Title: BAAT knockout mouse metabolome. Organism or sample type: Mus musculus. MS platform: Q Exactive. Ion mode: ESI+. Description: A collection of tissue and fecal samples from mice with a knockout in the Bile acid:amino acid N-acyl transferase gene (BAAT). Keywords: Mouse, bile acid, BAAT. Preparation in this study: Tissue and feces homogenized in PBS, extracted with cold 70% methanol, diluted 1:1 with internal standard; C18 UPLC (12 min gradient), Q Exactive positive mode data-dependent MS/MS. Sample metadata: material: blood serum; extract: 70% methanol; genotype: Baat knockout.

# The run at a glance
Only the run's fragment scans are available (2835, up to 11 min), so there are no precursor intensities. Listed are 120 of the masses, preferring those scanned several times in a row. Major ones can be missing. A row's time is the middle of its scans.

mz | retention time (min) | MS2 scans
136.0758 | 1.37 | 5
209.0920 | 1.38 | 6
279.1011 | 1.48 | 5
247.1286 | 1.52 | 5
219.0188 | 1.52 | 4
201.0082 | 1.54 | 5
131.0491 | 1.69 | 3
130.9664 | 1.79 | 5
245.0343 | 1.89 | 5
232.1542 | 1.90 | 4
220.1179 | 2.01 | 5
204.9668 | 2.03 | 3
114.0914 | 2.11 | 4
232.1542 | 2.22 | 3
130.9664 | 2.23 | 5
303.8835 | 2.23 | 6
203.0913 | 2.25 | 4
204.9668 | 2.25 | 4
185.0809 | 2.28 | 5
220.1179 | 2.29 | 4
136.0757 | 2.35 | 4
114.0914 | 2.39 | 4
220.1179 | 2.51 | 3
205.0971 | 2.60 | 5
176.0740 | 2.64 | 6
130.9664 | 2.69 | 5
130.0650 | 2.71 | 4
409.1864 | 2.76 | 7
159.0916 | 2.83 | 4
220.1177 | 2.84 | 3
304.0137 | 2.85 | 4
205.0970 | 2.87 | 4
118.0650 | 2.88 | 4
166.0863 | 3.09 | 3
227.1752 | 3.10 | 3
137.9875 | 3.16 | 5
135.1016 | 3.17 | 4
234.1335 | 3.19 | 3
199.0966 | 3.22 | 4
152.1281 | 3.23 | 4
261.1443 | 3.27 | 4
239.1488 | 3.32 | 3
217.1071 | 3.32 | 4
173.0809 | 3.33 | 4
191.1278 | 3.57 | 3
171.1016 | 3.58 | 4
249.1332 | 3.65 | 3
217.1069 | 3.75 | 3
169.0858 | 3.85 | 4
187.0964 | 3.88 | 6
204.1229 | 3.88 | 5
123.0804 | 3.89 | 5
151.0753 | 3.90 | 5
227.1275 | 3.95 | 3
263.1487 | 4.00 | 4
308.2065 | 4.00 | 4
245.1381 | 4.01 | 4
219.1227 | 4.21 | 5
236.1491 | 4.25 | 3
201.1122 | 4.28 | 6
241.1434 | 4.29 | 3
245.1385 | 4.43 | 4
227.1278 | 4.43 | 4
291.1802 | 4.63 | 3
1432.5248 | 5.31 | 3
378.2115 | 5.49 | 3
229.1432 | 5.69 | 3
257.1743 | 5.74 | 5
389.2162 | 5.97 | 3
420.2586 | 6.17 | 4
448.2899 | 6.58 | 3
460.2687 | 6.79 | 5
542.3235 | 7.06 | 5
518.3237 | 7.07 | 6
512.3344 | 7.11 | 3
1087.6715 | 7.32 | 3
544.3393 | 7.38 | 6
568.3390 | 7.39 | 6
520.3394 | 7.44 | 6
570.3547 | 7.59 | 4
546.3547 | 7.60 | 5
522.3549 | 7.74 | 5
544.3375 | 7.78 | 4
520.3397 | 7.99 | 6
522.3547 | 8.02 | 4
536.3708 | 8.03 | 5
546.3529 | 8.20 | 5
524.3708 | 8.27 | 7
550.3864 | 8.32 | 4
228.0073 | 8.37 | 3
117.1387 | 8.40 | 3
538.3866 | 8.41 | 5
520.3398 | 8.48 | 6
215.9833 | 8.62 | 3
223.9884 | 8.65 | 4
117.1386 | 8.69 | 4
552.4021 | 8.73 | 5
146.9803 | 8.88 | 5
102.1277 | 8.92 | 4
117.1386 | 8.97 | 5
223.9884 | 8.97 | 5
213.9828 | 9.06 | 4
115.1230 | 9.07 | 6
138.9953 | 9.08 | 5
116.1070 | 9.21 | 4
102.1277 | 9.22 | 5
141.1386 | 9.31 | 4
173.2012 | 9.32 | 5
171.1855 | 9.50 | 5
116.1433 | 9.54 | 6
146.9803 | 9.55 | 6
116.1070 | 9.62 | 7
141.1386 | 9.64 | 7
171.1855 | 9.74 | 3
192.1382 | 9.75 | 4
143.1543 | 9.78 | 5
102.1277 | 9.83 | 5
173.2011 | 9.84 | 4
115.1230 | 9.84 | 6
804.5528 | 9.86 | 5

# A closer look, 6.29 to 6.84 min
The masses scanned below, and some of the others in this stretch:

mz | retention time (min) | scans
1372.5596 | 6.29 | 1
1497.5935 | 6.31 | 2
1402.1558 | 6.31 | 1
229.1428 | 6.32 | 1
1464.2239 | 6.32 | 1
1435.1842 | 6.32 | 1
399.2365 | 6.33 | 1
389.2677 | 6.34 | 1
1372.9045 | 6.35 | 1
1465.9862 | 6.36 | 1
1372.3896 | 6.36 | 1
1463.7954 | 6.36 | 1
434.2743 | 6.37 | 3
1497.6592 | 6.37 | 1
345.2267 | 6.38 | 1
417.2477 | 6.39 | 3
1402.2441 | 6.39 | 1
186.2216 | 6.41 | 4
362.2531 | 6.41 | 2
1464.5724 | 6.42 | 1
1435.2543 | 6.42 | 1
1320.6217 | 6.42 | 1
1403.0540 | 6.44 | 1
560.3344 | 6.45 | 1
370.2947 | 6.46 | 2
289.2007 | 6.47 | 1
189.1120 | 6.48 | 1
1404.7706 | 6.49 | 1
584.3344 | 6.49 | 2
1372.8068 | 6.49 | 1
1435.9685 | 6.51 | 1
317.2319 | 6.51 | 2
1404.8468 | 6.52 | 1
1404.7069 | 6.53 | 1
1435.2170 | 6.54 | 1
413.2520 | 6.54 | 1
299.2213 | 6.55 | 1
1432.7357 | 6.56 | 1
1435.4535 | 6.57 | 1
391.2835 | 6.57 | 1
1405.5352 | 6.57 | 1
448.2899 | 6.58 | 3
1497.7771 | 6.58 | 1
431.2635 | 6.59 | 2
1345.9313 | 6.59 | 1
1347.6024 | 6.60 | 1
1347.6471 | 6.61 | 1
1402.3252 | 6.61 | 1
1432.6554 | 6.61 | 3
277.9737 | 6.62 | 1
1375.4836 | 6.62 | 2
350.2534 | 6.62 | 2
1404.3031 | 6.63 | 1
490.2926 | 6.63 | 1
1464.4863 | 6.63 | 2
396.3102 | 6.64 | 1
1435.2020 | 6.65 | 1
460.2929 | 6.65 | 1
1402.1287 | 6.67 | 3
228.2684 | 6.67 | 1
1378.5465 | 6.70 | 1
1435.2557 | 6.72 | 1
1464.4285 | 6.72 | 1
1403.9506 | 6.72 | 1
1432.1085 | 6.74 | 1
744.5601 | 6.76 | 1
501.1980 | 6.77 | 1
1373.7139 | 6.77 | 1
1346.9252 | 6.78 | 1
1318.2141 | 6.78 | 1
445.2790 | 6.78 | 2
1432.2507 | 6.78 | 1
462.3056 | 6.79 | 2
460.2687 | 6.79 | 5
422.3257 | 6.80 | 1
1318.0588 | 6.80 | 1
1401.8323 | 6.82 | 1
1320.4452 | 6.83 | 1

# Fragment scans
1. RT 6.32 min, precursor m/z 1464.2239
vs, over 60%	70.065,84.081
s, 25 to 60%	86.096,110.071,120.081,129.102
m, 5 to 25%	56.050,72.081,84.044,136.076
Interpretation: Fragments with one fitting formula: 136.076 C8H10NO+, 129.102 C6H13N2O+, 120.081 C8H10N+, 110.071 C5H8N3+, 86.096 C5H12N+, 84.081 C5H10N+, 84.044 C4H6NO+, 72.081 C4H10N+, 70.065 C4H8N+, 56.050 C3H6N+. No confident formula. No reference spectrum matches.

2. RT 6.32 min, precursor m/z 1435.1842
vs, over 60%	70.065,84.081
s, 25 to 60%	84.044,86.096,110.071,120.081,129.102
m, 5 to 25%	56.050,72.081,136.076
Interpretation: Fragments with one fitting formula: 136.076 C8H10NO+, 129.102 C6H13N2O+, 120.081 C8H10N+, 110.071 C5H8N3+, 86.096 C5H12N+, 84.081 C5H10N+, 84.044 C4H6NO+, 72.081 C4H10N+, 70.065 C4H8N+, 56.050 C3H6N+. No confident formula. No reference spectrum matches.

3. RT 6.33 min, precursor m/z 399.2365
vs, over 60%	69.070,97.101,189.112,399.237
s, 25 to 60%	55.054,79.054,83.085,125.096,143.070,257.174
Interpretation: Ion formula probably C21H35O7+. This ion alone may not settle the call.
Annotated peaks: 55.054 = C4H7+; 69.070 = C5H9+; 79.054 = C6H7+; 83.085 = C6H11+; 97.101 = C7H13+; 125.096 = C8H13O+; 143.070 = C7H11O3+; 189.112 = C9H17O4+; 257.174 = C14H25O4+; 399.237 = precursor

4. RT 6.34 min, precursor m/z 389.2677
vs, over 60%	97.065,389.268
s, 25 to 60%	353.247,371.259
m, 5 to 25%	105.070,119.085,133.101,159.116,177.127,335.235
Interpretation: [M+H]+ of C24H36O4; a weak lead is 12beta-Hydroxy-3-oxochol-4-en-24-oic Acid, CC(CCC(=O)O)C1CCC2C3CCC4=CC(=O)CCC4(C)C3CC(O)C12C or something close to it. Likely class: Steroids and steroid derivatives.
Annotated peaks: 97.065 = C6H9O+; 105.070 = C8H9+; 119.085 = C9H11+; 133.101 = C10H13+; 159.116 = C12H15+; 177.127 = C12H17O+; 353.247 = C24H33O2+ loss of 2 H2O; 371.259 = C24H35O3+ loss of H2O; 389.268 = precursor
Candidates for C24H36O4 [M+H]+, with the chance of each: 0.34 12beta-Hydroxy-3-oxochol-4-en-24-oic Acid, CC(CCC(=O)O)C1CCC2C3CCC4=CC(=O)CCC4(C)C3CC(O)C12C; 0.09 7alpha-hydroxy-3-oxochol-4-en-24-oate, CC(CCC(=O)O)C1CCC2C3C(O)CC4=CC(=O)CCC4(C)C3CCC12C; 0.06 CC(CCC(=O)O)C1CCC2C3CCC4=CC(=O)CCC4(C)C3(O)CCC12C; 0.06 6beta-Hydroxy-3-oxochol-4-en-24-oic Acid, CC(CCC(=O)O)C1CCC2C3CC(O)C4=CC(=O)CCC4(C)C3CCC12C; 0.45 not listed

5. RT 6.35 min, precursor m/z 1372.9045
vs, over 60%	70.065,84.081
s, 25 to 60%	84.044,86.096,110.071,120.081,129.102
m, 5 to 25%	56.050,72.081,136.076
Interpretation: Fragments with one fitting formula: 129.102 C6H13N2O+, 120.081 C8H10N+, 110.071 C5H8N3+, 86.096 C5H12N+, 84.081 C5H10N+, 84.044 C4H6NO+, 72.081 C4H10N+, 70.065 C4H8N+, 56.050 C3H6N+. No confident formula. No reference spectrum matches.

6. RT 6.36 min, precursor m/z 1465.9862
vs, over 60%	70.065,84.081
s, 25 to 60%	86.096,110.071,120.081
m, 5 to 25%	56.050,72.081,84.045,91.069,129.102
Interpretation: Fragments with one fitting formula: 129.102 C6H13N2O+, 120.081 C8H10N+, 110.071 C5H8N3+, 86.096 C5H12N+, 84.081 C5H10N+, 84.045 C4H6NO+, 72.081 C4H10N+, 70.065 C4H8N+, 56.050 C3H6N+. No confident formula. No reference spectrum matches.

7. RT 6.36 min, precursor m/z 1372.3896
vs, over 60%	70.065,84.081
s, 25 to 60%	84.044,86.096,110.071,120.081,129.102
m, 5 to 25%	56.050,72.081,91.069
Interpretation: Fragments with one fitting formula: 129.102 C6H13N2O+, 120.081 C8H10N+, 110.071 C5H8N3+, 86.096 C5H12N+, 84.081 C5H10N+, 84.044 C4H6NO+, 72.081 C4H10N+, 70.065 C4H8N+, 56.050 C3H6N+. No confident formula. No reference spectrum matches.

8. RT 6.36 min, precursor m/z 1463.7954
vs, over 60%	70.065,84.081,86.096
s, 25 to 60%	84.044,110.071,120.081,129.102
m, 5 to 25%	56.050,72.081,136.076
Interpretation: Fragments with one fitting formula: 136.076 C8H10NO+, 129.102 C6H13N2O+, 120.081 C8H10N+, 110.071 C5H8N3+, 86.096 C5H12N+, 84.081 C5H10N+, 84.044 C4H6NO+, 72.081 C4H10N+, 70.065 C4H8N+, 56.050 C3H6N+. No confident formula. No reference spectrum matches.

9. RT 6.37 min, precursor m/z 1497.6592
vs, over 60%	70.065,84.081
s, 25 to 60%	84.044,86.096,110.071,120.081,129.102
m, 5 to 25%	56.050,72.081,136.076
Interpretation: Fragments with one fitting formula: 136.076 C8H10NO+, 129.102 C6H13N2O+, 120.081 C8H10N+, 110.071 C5H8N3+, 86.096 C5H12N+, 84.081 C5H10N+, 84.044 C4H6NO+, 72.081 C4H10N+, 70.065 C4H8N+, 56.050 C3H6N+. No confident formula. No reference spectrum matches.

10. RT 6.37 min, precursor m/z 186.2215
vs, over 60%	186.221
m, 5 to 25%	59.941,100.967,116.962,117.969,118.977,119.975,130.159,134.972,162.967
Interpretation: Composition C12H28N+; not identified further.

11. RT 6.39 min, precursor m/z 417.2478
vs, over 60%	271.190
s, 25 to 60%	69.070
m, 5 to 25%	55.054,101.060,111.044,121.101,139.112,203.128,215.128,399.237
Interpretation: Ion C21H37O8+, likely [M+H]+ of C21H36O8; structure open.
Annotated peaks: 55.054 = C4H7+; 69.070 = C5H9+; 101.060 = C5H9O2+; 111.044 = C6H7O2+; 121.101 = C9H13+; 139.112 = C9H15O+; 203.128 = C10H19O4+; 215.128 = C11H19O4+; 271.190 = C15H27O4+; 399.237 = C21H35O7+ loss of H2O
Candidates for C21H36O8 [M+H]+, with the chance of each: 0.20 CC(C)(COC(=O)CCCCCCCCC(=O)O)COC(=O)CCCCC(=O)O (in silico); 0.80 not listed

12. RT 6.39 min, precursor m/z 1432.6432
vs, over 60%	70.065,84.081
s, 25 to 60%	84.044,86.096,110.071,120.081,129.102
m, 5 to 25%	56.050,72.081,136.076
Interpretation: Fragments with one fitting formula: 136.076 C8H10NO+, 129.102 C6H13N2O+, 120.081 C8H10N+, 110.071 C5H8N3+, 86.096 C5H12N+, 84.081 C5H10N+, 84.044 C4H6NO+, 72.081 C4H10N+, 70.065 C4H8N+, 56.050 C3H6N+. No confident formula. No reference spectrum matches.

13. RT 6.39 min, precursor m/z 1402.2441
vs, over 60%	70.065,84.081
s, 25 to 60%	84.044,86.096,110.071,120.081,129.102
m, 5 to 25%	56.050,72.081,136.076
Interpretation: Fragments with one fitting formula: 136.076 C8H10NO+, 129.102 C6H13N2O+, 120.081 C8H10N+, 110.071 C5H8N3+, 86.096 C5H12N+, 84.081 C5H10N+, 84.044 C4H6NO+, 72.081 C4H10N+, 70.065 C4H8N+, 56.050 C3H6N+. No confident formula. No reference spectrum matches.

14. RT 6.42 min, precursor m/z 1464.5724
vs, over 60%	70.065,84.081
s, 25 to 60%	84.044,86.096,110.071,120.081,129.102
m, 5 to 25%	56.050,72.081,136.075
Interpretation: Fragments with one fitting formula: 136.075 C8H10NO+, 129.102 C6H13N2O+, 120.081 C8H10N+, 110.071 C5H8N3+, 86.096 C5H12N+, 84.081 C5H10N+, 84.044 C4H6NO+, 72.081 C4H10N+, 70.065 C4H8N+, 56.050 C3H6N+. No confident formula. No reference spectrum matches.

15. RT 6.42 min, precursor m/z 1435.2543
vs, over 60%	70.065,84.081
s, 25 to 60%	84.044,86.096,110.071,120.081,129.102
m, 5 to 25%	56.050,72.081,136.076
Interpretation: Fragments with one fitting formula: 136.076 C8H10NO+, 129.102 C6H13N2O+, 120.081 C8H10N+, 110.071 C5H8N3+, 86.096 C5H12N+, 84.081 C5H10N+, 84.044 C4H6NO+, 72.081 C4H10N+, 70.065 C4H8N+, 56.050 C3H6N+. No confident formula. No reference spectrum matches.

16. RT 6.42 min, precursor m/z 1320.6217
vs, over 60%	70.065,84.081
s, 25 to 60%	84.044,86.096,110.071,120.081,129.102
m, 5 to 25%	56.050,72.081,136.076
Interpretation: Fragments with one fitting formula: 136.076 C8H10NO+, 129.102 C6H13N2O+, 120.081 C8H10N+, 110.071 C5H8N3+, 86.096 C5H12N+, 84.081 C5H10N+, 84.044 C4H6NO+, 72.081 C4H10N+, 70.065 C4H8N+, 56.050 C3H6N+. No confident formula. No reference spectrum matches.

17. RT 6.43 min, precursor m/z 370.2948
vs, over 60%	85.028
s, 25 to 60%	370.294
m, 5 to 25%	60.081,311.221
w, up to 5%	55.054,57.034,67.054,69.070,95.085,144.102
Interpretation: CAR 14:1, C21H39NO4, [M+H]+; acylcarnitine by its class-specific fragments.
Annotated peaks: 60.081 = C3H10N+; 85.028 = C4H5O2+; 311.221 = C18H31O4+ loss of C3H9N; 370.294 = precursor

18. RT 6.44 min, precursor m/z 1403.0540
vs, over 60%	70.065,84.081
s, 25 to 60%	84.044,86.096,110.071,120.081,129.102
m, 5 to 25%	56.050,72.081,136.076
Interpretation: Fragments with one fitting formula: 136.076 C8H10NO+, 129.102 C6H13N2O+, 120.081 C8H10N+, 110.071 C5H8N3+, 86.096 C5H12N+, 84.081 C5H10N+, 84.044 C4H6NO+, 72.081 C4H10N+, 70.065 C4H8N+, 56.050 C3H6N+. No confident formula. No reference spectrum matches.

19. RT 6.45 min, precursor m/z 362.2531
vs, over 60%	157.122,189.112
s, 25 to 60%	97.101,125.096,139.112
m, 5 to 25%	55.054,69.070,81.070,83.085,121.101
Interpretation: Ion C18H36NO6+, likely [M+NH4]+ of C18H32O6; structure open. Likely class: Fatty Acyls.
Annotated peaks: 55.054 = C4H7+; 69.070 = C5H9+; 81.070 = C6H9+; 83.085 = C6H11+; 97.101 = C7H13+; 121.101 = C9H13+; 125.096 = C8H13O+; 139.112 = C9H15O+; 157.122 = C9H17O2+; 189.112 = C9H17O4+
Candidates for C18H32O6 [M+NH4]+, with the chance of each: 0.10 O=C(O)CCCCCCCCOC(=O)CCCCCCCC(=O)O (in silico); 0.90 not listed

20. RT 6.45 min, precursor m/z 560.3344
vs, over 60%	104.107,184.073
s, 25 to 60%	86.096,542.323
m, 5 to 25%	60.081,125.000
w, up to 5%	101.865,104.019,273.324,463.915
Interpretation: Ion C28H51NO8P+, likely [M+H]+ of C28H50NO8P; structure open. Likely class: Glycerophospholipids.
Annotated peaks: 60.081 = C3H10N+; 86.096 = C5H12N+; 104.107 = C5H14NO+; 125.000 = C2H6O4P+; 184.073 = C5H15NO4P+; 542.323 = C28H49NO7P+ loss of H2O

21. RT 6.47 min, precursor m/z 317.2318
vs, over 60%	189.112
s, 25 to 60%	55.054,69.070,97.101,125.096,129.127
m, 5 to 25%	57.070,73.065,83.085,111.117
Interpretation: Ion C17H33O5+, likely [M+H]+ of C17H32O5; structure open.
Annotated peaks: 55.054 = C4H7+; 57.070 = C4H9+; 69.070 = C5H9+; 73.065 = C4H9O+; 83.085 = C6H11+; 97.101 = C7H13+; 111.117 = C8H15+; 125.096 = C8H13O+; 129.127 = C8H17O+; 189.112 = C9H17O4+

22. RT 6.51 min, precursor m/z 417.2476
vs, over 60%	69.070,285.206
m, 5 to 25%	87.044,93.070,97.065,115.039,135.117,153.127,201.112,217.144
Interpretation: Ion C21H37O8+, likely [M+H]+ of C21H36O8; structure open. Likely class: Fatty Acyls.
Annotated peaks: 69.070 = C5H9+; 87.044 = C4H7O2+; 93.070 = C7H9+; 97.065 = C6H9O+; 115.039 = C5H7O3+; 135.117 = C10H15+; 153.127 = C10H17O+; 201.112 = C10H17O4+; 217.144 = C11H21O4+; 285.206 = C16H29O4+
Candidates for C21H36O8 [M+H]+, with the chance of each: 0.18 CC(C)(COC(=O)CCCCCCCCCC(=O)O)COC(=O)CCCC(=O)O (in silico); 0.82 not listed

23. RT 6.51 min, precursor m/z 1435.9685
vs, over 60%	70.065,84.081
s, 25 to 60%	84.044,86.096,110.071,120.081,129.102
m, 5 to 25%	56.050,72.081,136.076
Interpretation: Fragments with one fitting formula: 136.076 C8H10NO+, 129.102 C6H13N2O+, 120.081 C8H10N+, 110.071 C5H8N3+, 86.096 C5H12N+, 84.081 C5H10N+, 84.044 C4H6NO+, 72.081 C4H10N+, 70.065 C4H8N+, 56.050 C3H6N+. No confident formula. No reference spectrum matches.

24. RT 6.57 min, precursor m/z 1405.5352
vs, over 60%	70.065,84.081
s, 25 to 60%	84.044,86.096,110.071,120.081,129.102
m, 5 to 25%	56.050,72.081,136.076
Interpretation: Fragments with one fitting formula: 136.076 C8H10NO+, 129.102 C6H13N2O+, 120.081 C8H10N+, 110.071 C5H8N3+, 86.096 C5H12N+, 84.081 C5H10N+, 84.044 C4H6NO+, 72.081 C4H10N+, 70.065 C4H8N+, 56.050 C3H6N+. No confident formula. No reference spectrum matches.

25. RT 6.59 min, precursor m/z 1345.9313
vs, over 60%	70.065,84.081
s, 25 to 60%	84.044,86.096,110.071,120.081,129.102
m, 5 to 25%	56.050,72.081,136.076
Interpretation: Fragments with one fitting formula: 136.076 C8H10NO+, 129.102 C6H13N2O+, 120.081 C8H10N+, 110.071 C5H8N3+, 86.096 C5H12N+, 84.081 C5H10N+, 84.044 C4H6NO+, 72.081 C4H10N+, 70.065 C4H8N+, 56.050 C3H6N+. No confident formula. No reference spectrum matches.

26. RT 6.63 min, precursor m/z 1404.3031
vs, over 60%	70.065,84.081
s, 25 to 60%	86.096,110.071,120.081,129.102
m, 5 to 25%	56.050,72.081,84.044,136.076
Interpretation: Fragments with one fitting formula: 136.076 C8H10NO+, 129.102 C6H13N2O+, 120.081 C8H10N+, 110.071 C5H8N3+, 86.096 C5H12N+, 84.081 C5H10N+, 84.044 C4H6NO+, 72.081 C4H10N+, 70.065 C4H8N+, 56.050 C3H6N+. No confident formula. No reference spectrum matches.

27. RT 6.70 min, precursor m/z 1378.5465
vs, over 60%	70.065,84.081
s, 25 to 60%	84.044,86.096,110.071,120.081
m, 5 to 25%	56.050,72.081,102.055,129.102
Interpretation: Fragments with one fitting formula: 129.102 C6H13N2O+, 120.081 C8H10N+, 110.071 C5H8N3+, 102.055 C4H8NO2+, 86.096 C5H12N+, 84.081 C5H10N+, 84.044 C4H6NO+, 72.081 C4H10N+, 70.065 C4H8N+, 56.050 C3H6N+. No confident formula. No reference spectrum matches.

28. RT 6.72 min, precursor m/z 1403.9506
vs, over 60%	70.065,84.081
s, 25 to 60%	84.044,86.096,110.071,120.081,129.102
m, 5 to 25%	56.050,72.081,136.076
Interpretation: Fragments with one fitting formula: 136.076 C8H10NO+, 129.102 C6H13N2O+, 120.081 C8H10N+, 110.071 C5H8N3+, 86.096 C5H12N+, 84.081 C5H10N+, 84.044 C4H6NO+, 72.081 C4H10N+, 70.065 C4H8N+, 56.050 C3H6N+. No confident formula. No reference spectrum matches.

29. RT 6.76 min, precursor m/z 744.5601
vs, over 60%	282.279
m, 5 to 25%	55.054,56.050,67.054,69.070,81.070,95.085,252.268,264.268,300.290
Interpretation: Formula candidates: C41H78NO10+, score 0.52. Assuming C41H78NO10+: assigned ions: 300.290 C18H38NO2+, 282.279 C18H36NO+, 264.268 C18H34N+, 252.268 C17H34N+, 95.085 C7H11+, 81.070 C6H9+, 69.070 C5H9+, 67.054 C5H7+, 56.050 C3H6N+, 55.054 C4H7+. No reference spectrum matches.

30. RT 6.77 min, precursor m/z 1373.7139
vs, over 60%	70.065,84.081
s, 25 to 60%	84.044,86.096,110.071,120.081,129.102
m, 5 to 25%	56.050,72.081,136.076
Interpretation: Fragments with one fitting formula: 129.102 C6H13N2O+, 120.081 C8H10N+, 110.071 C5H8N3+, 86.096 C5H12N+, 84.081 C5H10N+, 84.044 C4H6NO+, 72.081 C4H10N+, 70.065 C4H8N+, 56.050 C3H6N+. No confident formula. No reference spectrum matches.

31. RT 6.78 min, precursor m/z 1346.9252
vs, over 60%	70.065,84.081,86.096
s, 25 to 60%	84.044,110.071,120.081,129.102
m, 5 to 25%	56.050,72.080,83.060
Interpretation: Fragments with one fitting formula: 129.102 C6H13N2O+, 120.081 C8H10N+, 110.071 C5H8N3+, 86.096 C5H12N+, 84.081 C5H10N+, 84.044 C4H6NO+, 83.060 C4H7N2+, 72.080 C4H10N+, 70.065 C4H8N+, 56.050 C3H6N+. No confident formula. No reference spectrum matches.

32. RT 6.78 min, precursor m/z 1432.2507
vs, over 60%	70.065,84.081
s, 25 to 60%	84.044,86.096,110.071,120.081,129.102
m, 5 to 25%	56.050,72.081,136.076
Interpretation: Fragments with one fitting formula: 136.076 C8H10NO+, 129.102 C6H13N2O+, 120.081 C8H10N+, 110.071 C5H8N3+, 86.096 C5H12N+, 84.081 C5H10N+, 84.044 C4H6NO+, 72.081 C4H10N+, 70.065 C4H8N+, 56.050 C3H6N+. No confident formula. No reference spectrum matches.

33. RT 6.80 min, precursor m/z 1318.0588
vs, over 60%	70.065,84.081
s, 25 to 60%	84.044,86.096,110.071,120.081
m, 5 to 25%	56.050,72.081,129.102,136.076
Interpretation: Fragments with one fitting formula: 136.076 C8H10NO+, 129.102 C6H13N2O+, 120.081 C8H10N+, 110.071 C5H8N3+, 86.096 C5H12N+, 84.081 C5H10N+, 84.044 C4H6NO+, 72.081 C4H10N+, 70.065 C4H8N+, 56.050 C3H6N+. No confident formula. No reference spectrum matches.

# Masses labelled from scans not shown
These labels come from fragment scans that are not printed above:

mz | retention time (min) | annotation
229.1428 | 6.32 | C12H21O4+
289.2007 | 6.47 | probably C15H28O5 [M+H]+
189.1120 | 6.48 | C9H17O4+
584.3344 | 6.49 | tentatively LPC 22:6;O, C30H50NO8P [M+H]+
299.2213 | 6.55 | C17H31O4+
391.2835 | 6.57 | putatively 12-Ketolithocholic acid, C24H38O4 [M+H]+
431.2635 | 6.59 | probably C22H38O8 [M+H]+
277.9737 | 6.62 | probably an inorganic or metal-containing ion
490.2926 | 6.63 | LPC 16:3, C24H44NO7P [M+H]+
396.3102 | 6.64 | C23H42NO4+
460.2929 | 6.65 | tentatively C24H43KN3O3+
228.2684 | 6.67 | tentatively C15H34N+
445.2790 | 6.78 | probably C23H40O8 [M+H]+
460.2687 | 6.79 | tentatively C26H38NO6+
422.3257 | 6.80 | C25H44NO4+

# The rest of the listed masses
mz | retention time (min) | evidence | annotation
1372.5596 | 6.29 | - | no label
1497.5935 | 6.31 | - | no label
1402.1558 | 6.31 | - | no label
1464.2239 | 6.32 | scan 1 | no label
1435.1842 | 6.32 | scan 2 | no label
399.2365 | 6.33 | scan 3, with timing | probably [M+H-H2O]+ of the molecule that gives 417.2477 (C21H36O8)
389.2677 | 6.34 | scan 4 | tentatively 12beta-Hydroxy-3-oxochol-4-en-24-oic Acid or an isomer, C24H36O4 [M+H]+
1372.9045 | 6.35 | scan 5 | no label
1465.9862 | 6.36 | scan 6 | no label
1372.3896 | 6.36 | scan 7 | no label
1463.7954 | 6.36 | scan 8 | no label
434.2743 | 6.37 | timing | probably [M+NH4]+ of the molecule that gives 417.2477 (C21H36O8)
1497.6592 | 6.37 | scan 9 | no label
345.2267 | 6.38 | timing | probably [M+H]+ of the molecule that gives 362.2531 (C18H32O6)
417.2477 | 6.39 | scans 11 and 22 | probably C21H36O8 [M+H]+
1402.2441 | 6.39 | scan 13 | no label
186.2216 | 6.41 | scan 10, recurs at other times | probably C12H28N+ (perhaps background, or a peak's tail)
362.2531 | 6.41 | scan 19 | probably C18H32O6 [M+NH4]+
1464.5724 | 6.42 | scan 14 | no label
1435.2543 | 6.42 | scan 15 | no label
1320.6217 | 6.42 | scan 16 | no label
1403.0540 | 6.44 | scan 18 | no label
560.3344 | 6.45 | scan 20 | probably C28H50NO8P [M+H]+
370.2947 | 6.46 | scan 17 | CAR 14:1, C21H39NO4 [M+H]+
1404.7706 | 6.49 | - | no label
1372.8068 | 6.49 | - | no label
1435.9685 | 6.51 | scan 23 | no label
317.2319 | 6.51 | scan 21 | probably C17H32O5 [M+H]+
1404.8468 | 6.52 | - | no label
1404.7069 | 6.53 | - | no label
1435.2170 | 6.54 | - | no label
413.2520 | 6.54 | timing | probably [M+H-H2O]+ of the molecule that gives 431.2635 (C22H38O8)
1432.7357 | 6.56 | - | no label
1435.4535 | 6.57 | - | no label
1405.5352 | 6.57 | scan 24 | no label
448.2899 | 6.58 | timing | probably [M+NH4]+ of the molecule that gives 431.2635 (C22H38O8)
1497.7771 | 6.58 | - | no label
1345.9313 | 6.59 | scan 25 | no label
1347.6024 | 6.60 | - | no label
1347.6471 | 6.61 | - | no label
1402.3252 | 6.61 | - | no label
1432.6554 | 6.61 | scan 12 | no label
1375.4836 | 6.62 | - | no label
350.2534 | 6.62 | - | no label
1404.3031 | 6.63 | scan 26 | no label
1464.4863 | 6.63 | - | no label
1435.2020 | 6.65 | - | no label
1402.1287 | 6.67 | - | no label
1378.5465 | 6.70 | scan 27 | no label
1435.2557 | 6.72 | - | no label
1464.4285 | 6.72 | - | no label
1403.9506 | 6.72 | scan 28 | no label
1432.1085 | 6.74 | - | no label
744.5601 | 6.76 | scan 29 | no label
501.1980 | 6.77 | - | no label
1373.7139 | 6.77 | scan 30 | no label
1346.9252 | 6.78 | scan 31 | no label
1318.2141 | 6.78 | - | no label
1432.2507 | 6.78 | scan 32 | no label
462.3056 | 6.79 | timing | probably [M+NH4]+ of the molecule that gives 445.2790 (C23H40O8)
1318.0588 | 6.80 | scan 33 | no label
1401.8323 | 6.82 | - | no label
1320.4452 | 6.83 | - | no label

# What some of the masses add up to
- At 6.39 min, 3 masses probably come from one molecule, C21H36O8: 417.2477 [M+H]+, 434.2743 [M+NH4]+ and 399.2365 [M+H-H2O]+.
- At 6.41 min, 2 masses probably come from one molecule, C18H32O6: 362.2531 [M+NH4]+ and 345.2267 [M+H]+.
- At 6.59 min, 3 masses probably come from one molecule, C22H38O8: 431.2635 [M+H]+, 448.2899 [M+NH4]+ and 413.2520 [M+H-H2O]+.
- At 6.78 min, 2 masses probably come from one molecule, C23H40O8: 445.2790 [M+H]+ and 462.3056 [M+NH4]+.